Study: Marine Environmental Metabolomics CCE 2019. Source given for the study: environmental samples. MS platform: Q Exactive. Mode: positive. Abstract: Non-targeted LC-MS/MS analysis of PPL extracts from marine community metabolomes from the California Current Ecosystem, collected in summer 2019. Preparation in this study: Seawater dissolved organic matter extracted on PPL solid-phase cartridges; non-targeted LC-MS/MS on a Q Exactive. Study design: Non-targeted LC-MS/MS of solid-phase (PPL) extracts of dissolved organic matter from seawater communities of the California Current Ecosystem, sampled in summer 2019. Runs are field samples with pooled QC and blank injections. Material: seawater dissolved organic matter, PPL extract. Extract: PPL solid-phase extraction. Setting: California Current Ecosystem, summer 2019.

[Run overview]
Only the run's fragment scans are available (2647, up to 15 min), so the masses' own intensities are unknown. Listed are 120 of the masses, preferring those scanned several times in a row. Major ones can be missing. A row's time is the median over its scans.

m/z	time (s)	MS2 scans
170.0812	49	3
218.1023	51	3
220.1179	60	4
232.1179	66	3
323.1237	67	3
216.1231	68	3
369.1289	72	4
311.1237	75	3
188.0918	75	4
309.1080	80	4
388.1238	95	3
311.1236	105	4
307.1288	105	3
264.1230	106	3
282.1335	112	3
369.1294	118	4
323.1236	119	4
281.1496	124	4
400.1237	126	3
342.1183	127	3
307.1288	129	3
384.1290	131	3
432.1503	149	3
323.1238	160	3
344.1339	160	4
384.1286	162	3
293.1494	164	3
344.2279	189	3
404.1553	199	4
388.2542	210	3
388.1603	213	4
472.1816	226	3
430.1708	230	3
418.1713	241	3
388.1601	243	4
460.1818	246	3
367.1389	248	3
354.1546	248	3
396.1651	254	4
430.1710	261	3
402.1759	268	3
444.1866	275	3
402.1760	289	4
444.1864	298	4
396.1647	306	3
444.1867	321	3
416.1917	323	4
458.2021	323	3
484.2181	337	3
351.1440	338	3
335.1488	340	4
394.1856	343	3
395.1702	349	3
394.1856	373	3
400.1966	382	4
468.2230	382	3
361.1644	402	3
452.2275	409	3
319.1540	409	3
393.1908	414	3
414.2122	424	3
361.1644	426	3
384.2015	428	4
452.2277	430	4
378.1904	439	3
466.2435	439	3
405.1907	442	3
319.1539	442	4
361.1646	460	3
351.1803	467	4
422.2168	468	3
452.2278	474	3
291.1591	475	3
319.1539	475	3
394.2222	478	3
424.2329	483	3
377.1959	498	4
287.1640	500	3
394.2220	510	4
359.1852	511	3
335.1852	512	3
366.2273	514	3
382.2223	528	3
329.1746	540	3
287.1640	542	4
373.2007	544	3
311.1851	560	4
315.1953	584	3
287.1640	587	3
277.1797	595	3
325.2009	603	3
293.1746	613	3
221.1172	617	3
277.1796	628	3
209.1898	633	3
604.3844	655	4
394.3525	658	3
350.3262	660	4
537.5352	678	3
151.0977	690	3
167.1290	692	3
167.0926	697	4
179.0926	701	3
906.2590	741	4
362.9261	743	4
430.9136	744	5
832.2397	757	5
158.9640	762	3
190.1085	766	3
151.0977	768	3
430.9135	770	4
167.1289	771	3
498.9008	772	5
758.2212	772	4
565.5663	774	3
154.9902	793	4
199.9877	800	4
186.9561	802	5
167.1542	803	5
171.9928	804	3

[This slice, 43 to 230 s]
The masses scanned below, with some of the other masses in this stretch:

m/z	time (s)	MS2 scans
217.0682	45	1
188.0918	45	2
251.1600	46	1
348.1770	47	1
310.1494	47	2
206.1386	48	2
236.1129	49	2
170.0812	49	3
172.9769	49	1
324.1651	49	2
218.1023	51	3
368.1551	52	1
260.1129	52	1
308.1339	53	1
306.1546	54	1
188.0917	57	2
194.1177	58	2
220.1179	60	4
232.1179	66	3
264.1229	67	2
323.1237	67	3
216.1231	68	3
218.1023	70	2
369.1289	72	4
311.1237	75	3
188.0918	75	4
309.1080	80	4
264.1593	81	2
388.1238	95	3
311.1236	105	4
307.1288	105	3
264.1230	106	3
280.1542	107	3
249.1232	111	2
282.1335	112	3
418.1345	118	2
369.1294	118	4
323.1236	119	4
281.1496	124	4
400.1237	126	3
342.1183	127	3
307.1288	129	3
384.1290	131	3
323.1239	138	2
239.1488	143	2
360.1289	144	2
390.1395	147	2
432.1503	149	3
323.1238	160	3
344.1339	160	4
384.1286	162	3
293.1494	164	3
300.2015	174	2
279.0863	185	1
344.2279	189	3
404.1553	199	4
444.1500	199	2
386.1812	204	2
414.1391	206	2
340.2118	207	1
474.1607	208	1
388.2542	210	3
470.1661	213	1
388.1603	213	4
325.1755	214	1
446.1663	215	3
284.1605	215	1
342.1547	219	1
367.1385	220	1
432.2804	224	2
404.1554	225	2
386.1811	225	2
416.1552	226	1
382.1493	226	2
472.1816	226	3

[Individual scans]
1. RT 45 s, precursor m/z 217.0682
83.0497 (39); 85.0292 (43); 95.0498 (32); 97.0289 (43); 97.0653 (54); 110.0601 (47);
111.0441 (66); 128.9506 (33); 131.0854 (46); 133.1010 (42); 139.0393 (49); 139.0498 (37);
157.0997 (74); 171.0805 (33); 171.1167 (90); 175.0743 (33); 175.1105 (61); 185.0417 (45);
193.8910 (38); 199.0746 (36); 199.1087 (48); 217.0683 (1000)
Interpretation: Neutral losses: CH4O to 185.0417. Best ion formula, uncertain: C7H14NaO6+. This scan alone may not settle the call.

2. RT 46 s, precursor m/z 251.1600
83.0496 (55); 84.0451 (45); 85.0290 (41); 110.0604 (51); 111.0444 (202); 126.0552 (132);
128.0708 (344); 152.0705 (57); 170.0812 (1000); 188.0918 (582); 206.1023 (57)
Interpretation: Ion C10H23N2O5+, likely [M+NH4]+ of C10H19NO5; structure open. Likely class: Organooxygen compounds.

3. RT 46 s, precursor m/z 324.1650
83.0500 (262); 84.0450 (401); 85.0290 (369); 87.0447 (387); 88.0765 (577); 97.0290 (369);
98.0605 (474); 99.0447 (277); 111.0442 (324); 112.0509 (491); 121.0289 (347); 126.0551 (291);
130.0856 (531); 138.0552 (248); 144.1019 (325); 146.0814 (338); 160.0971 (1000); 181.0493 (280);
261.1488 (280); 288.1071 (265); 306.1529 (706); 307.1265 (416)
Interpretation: Neutral losses: C6H12O6 to 144.1019. Ion C13H26NO8+, likely [M+H]+ of C13H25NO8; structure open. This scan alone may not settle the call.

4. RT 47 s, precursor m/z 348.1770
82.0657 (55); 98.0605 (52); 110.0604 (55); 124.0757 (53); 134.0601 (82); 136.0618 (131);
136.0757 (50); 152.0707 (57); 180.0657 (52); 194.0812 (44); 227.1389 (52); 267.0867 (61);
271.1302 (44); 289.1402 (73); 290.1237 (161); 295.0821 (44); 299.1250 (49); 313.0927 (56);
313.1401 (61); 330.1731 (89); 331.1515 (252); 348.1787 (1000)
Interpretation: Neutral losses: NH3 to 331.1515, H2O + NH3 to 313.1401. Best ion formula, uncertain: C14H26N3O7+. This scan alone may not settle the call.

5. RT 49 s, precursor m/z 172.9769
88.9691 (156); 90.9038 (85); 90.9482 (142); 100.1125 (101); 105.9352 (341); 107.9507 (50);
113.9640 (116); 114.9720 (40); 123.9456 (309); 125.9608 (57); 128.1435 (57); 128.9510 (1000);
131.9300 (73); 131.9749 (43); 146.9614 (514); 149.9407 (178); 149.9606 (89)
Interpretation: Reads as inorganic or metal-containing ion.

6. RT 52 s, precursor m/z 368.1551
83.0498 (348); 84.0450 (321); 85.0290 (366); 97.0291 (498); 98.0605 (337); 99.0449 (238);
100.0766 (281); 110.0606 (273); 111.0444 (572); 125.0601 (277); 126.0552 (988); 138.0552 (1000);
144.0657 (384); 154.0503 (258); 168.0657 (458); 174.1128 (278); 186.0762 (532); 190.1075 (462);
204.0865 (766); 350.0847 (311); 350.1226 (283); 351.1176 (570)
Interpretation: Ion C14H26NO10+, likely [M+H]+ of C14H25NO10; structure open.

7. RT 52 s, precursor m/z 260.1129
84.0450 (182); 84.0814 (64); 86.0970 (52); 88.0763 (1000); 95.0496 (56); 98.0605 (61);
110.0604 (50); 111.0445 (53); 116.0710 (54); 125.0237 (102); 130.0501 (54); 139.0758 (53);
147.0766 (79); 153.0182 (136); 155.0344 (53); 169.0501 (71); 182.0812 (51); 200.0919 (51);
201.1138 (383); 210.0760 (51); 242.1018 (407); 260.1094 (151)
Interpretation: Best ion formula, uncertain: C11H18NO6+.

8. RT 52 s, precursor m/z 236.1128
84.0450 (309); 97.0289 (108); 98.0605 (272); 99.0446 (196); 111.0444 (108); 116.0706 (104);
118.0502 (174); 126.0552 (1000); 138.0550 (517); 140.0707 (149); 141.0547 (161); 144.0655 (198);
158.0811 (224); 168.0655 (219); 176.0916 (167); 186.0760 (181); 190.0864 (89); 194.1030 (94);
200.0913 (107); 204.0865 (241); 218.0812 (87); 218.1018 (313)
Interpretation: Ion C9H18NO6+, likely [M+H]+ of C9H17NO6; structure open.

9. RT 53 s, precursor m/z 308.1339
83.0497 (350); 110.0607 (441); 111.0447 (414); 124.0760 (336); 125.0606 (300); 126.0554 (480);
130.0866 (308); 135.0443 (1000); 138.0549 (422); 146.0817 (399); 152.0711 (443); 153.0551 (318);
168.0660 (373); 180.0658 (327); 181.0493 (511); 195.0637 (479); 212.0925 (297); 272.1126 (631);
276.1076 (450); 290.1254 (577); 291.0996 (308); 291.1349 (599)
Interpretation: Peaks explained: 276.1076 C11H18NO7+, 272.1126 C12H18NO6+, 181.0493 C9H9O4+, 152.0711 C8H10NO2+, 135.0443 C8H7O2+, 126.0554 C6H8NO2+. Ion C12H22NO8+, likely [M+H]+ of C12H21NO8; structure open.

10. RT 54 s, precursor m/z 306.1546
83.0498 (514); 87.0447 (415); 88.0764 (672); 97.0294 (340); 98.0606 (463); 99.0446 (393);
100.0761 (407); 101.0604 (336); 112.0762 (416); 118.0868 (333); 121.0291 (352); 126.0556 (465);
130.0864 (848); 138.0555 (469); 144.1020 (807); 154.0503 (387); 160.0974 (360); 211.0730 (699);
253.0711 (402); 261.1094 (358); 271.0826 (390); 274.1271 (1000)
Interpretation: Elutes with scan 3, and together they fit one molecule, C13H25NO8, as [M+H]+ there and [M+H-H2O]+ here. The ion is then C13H24NO7+.

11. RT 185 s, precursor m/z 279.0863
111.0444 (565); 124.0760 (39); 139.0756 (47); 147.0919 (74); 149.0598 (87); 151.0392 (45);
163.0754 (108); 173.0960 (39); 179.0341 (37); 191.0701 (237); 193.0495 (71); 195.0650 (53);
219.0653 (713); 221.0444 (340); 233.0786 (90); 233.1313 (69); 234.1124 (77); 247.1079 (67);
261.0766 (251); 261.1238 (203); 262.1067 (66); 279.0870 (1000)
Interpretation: Composition C14H15O6+; not identified further.

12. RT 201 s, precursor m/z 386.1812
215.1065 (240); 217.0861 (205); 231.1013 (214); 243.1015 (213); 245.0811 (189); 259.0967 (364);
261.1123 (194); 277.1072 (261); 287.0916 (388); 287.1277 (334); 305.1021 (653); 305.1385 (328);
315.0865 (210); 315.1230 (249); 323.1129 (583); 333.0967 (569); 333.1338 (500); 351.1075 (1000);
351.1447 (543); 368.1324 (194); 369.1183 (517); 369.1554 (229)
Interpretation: Neutral losses: NH3 to 369.1554, H2O + NH3 to 351.1447. Ion C18H28NO8+, likely [M+NH4]+ of C18H24O8; structure open.

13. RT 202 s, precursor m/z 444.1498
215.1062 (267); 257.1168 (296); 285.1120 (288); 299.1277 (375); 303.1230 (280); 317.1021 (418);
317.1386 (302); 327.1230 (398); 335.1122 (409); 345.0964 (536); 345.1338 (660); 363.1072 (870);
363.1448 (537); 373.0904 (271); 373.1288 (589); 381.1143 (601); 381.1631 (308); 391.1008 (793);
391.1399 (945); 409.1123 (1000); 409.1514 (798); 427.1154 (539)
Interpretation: Fragments: 317.1386 C18H21O5+, 317.1021 C17H17O6+, 299.1277 C18H19O4+, 285.1120 C17H17O4+. Ion C19H26NO11+, likely [M+NH4]+ of C19H22O11; structure open.

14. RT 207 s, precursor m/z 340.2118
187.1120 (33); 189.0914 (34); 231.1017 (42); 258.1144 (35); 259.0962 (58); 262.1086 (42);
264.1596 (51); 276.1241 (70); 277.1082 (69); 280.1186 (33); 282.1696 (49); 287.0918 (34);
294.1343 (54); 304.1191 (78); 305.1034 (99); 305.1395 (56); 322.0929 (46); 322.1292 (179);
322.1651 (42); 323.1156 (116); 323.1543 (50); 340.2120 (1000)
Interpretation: Composition C18H30NO5+; not identified further. This scan alone may not settle the call.

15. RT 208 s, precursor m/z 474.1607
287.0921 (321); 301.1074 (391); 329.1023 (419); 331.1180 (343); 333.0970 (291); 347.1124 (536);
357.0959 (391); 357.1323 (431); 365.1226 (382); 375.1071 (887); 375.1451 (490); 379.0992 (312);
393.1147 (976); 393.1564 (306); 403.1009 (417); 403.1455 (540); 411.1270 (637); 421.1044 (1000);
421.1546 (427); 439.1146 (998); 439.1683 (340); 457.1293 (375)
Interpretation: Ion C20H28NO12+, likely [M+NH4]+ of C20H24O12; structure open.

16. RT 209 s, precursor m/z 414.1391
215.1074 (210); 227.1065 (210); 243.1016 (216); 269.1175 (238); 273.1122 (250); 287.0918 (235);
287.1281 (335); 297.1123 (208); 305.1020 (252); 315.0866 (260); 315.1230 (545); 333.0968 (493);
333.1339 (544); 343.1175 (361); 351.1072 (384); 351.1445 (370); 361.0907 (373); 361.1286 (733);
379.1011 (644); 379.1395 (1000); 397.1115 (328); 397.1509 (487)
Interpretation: Ion C18H24NO10+, likely [M+NH4]+ of C18H20O10; structure open.

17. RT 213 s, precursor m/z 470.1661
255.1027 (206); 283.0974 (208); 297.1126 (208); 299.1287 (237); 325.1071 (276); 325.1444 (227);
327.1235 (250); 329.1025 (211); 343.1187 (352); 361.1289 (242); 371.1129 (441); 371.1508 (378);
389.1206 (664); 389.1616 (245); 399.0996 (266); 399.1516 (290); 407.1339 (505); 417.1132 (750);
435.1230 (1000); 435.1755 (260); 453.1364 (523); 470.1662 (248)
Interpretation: Best ion formula, uncertain: C21H28NO11+.

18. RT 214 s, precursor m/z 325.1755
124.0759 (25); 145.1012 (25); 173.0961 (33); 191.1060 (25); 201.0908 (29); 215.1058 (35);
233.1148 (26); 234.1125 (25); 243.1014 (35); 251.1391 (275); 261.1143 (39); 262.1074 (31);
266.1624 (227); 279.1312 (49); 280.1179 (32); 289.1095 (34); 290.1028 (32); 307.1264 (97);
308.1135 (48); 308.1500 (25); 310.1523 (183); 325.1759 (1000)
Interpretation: Neutral losses: C2H7N to 280.1179. Best ion formula, uncertain: C16H25N2O5+.

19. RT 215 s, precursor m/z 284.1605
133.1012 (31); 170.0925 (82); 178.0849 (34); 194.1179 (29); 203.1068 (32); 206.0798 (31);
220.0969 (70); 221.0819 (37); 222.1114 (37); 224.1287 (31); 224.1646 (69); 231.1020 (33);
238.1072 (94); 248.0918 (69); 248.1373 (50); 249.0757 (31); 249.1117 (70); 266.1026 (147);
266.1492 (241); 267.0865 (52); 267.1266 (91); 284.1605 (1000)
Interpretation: Best ion formula, uncertain: C13H22N3O4+. This scan alone may not settle the call.

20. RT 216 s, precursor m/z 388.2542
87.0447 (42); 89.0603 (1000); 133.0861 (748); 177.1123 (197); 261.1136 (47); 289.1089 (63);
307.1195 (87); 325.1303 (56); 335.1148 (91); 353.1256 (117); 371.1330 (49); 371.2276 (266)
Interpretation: Neutral losses: NH3 to 371.2276. Likely Octaethylene glycol, OCCOCCOCCOCCOCCOCCOCCOCCO (C16H34O9, [M+NH4]+).
Chance of each structure for C16H34O9 [M+NH4]+:
  88% Octaethylene glycol, OCCOCCOCCOCCOCCOCCOCCOCCO
  12% not listed

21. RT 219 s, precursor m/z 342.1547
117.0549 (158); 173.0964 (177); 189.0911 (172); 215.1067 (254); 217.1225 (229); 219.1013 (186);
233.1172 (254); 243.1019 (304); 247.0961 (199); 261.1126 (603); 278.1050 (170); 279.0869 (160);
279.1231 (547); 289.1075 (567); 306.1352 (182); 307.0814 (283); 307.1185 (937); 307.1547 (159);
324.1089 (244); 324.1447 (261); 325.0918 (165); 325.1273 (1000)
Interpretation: Neutral losses: H2O to 324.1447, H2O + NH3 to 307.1185, 2 H2O to 306.1352. Peaks explained: 307.1185 C16H19O6+, 289.1075 C16H17O5+, 279.1231 C15H19O5+, 261.1126 C15H17O4+. Composition C16H24NO7+; not identified further.

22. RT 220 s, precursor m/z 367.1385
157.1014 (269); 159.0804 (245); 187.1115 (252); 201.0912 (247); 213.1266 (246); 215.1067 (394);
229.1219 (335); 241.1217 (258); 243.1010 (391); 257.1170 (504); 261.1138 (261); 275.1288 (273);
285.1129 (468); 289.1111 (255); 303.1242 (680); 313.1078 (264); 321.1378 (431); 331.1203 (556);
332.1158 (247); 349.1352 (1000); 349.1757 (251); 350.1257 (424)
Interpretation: Neutral losses: 3 H2O to 313.1078, CH2O2 + H2O to 303.1242. By mass alone: 159.0804 C11H11O+. Formula: undetermined. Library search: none.

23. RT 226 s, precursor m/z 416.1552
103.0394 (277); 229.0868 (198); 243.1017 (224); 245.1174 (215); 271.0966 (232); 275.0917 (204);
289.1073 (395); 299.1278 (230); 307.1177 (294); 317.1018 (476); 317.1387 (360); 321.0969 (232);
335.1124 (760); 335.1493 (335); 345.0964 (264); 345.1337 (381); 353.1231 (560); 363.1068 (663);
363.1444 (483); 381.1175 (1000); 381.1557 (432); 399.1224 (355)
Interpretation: Fragments: 353.1231 C17H21O8+, 335.1124 C17H19O7+, 317.1018 C17H17O6+, 307.1177 C16H19O6+, 289.1073 C16H17O5+, 103.0394 C4H7O3+. Ion C18H26NO10+, likely [M+NH4]+ of C18H22O10; structure open.

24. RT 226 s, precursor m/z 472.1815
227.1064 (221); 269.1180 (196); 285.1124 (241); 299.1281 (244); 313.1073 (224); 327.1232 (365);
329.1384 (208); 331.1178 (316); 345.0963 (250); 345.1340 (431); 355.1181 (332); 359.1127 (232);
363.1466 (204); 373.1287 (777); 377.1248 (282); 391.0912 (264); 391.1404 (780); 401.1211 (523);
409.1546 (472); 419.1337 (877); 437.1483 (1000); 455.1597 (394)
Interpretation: Ion C21H30NO11+, likely [M+NH4]+ of C21H26O11; structure open.

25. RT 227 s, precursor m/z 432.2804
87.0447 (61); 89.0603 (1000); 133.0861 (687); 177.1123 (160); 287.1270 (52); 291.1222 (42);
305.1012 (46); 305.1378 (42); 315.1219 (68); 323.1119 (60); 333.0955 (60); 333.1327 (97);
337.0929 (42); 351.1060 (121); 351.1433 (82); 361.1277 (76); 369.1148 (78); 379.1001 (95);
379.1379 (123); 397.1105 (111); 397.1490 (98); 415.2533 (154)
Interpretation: Assigned product ions: 177.1123 C8H17O4+, 133.0861 C6H13O3+, 89.0603 C4H9O2+, 87.0447 C4H7O2+. Likely Nonaethylene glycol, OCCOCCOCCOCCOCCOCCOCCOCCOCCO or a close isomer (C18H38O10, [M+NH4]+).
Chance of each structure for C18H38O10 [M+NH4]+:
  47% Nonaethylene glycol, OCCOCCOCCOCCOCCOCCOCCOCCOCCO
  53% not listed

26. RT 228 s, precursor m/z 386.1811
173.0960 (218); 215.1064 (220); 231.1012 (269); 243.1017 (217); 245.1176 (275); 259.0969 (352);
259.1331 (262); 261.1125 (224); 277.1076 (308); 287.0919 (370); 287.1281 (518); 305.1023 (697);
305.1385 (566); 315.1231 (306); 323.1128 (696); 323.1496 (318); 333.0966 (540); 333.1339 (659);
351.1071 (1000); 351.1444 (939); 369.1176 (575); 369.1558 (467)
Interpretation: Neutral losses: NH3 to 369.1558, H2O + NH3 to 351.1444. Ion C18H28NO8+, likely [M+NH4]+ of C18H24O8; structure open.

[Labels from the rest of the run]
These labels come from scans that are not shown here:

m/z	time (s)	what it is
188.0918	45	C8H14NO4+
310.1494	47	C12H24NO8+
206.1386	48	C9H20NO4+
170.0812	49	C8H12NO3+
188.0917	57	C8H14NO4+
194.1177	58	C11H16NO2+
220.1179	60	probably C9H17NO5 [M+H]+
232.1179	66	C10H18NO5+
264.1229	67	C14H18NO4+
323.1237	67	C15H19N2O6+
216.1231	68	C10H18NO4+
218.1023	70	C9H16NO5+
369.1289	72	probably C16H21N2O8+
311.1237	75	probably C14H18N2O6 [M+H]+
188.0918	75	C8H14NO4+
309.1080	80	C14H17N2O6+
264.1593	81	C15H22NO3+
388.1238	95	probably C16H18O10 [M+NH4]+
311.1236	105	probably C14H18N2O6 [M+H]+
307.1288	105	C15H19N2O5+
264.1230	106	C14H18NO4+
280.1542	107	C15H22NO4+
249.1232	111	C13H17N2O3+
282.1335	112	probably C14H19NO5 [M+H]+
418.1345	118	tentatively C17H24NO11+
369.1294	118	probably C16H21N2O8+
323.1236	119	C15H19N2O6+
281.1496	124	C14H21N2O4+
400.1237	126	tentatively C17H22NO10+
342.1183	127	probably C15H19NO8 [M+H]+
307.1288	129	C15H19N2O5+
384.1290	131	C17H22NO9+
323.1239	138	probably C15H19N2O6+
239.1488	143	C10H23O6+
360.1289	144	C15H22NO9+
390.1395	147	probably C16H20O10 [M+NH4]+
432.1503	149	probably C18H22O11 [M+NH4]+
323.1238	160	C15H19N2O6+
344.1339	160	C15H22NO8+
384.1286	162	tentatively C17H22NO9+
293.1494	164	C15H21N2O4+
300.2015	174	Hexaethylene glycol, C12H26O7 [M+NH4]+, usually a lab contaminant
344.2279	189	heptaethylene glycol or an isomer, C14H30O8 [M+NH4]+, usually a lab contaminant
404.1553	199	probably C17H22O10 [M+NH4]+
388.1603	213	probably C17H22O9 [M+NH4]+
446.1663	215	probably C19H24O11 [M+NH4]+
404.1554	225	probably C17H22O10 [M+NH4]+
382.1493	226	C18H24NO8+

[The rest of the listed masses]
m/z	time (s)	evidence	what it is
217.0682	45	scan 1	tentatively C7H14NaO6+
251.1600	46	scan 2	probably C10H19NO5 [M+NH4]+
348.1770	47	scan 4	tentatively C14H26N3O7+
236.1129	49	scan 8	probably C9H17NO6 [M+H]+
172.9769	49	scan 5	probably an inorganic or metal-containing ion
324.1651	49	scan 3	probably C13H25NO8 [M+H]+
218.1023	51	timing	probably [M+H-H2O]+ of the molecule that gives 236.1129 (C9H17NO6)
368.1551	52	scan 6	probably C14H25NO10 [M+H]+
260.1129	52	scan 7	tentatively C11H18NO6+
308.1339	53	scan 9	probably C12H21NO8 [M+H]+
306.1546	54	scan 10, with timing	probably [M+H-H2O]+ of the molecule that gives 324.1651 (C13H25NO8)
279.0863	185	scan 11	C14H15O6+
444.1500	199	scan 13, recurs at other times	probably C19H22O11 [M+NH4]+ (perhaps background, or a peak's tail)
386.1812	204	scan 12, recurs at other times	probably C18H24O8 [M+NH4]+ (perhaps background, or a peak's tail)
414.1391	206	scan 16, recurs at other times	probably C18H20O10 [M+NH4]+ (perhaps background, or a peak's tail)
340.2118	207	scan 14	probably C18H30NO5+
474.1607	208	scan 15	probably C20H24O12 [M+NH4]+
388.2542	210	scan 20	likely Octaethylene glycol, C16H34O9 [M+NH4]+, usually a lab contaminant
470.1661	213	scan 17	tentatively C21H28NO11+
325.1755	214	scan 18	tentatively C16H25N2O5+
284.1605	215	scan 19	tentatively C13H22N3O4+
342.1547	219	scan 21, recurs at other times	C16H24NO7+ (perhaps background, or a peak's tail)
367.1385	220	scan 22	not assigned
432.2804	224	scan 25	likely Nonaethylene glycol or an isomer, C18H38O10 [M+NH4]+, usually a lab contaminant
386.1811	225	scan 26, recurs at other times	probably C18H24O8 [M+NH4]+ (perhaps background, or a peak's tail)
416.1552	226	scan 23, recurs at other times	probably C18H22O10 [M+NH4]+ (perhaps background, or a peak's tail)
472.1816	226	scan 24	probably C21H26O11 [M+NH4]+

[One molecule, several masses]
- At 49 s, 2 masses probably come from one molecule, C9H17NO6: 236.1129 [M+H]+ and 218.1023 [M+H-H2O]+.
- At 49 s, 2 masses probably come from one molecule, C13H25NO8: 324.1651 [M+H]+ and 306.1546 [M+H-H2O]+.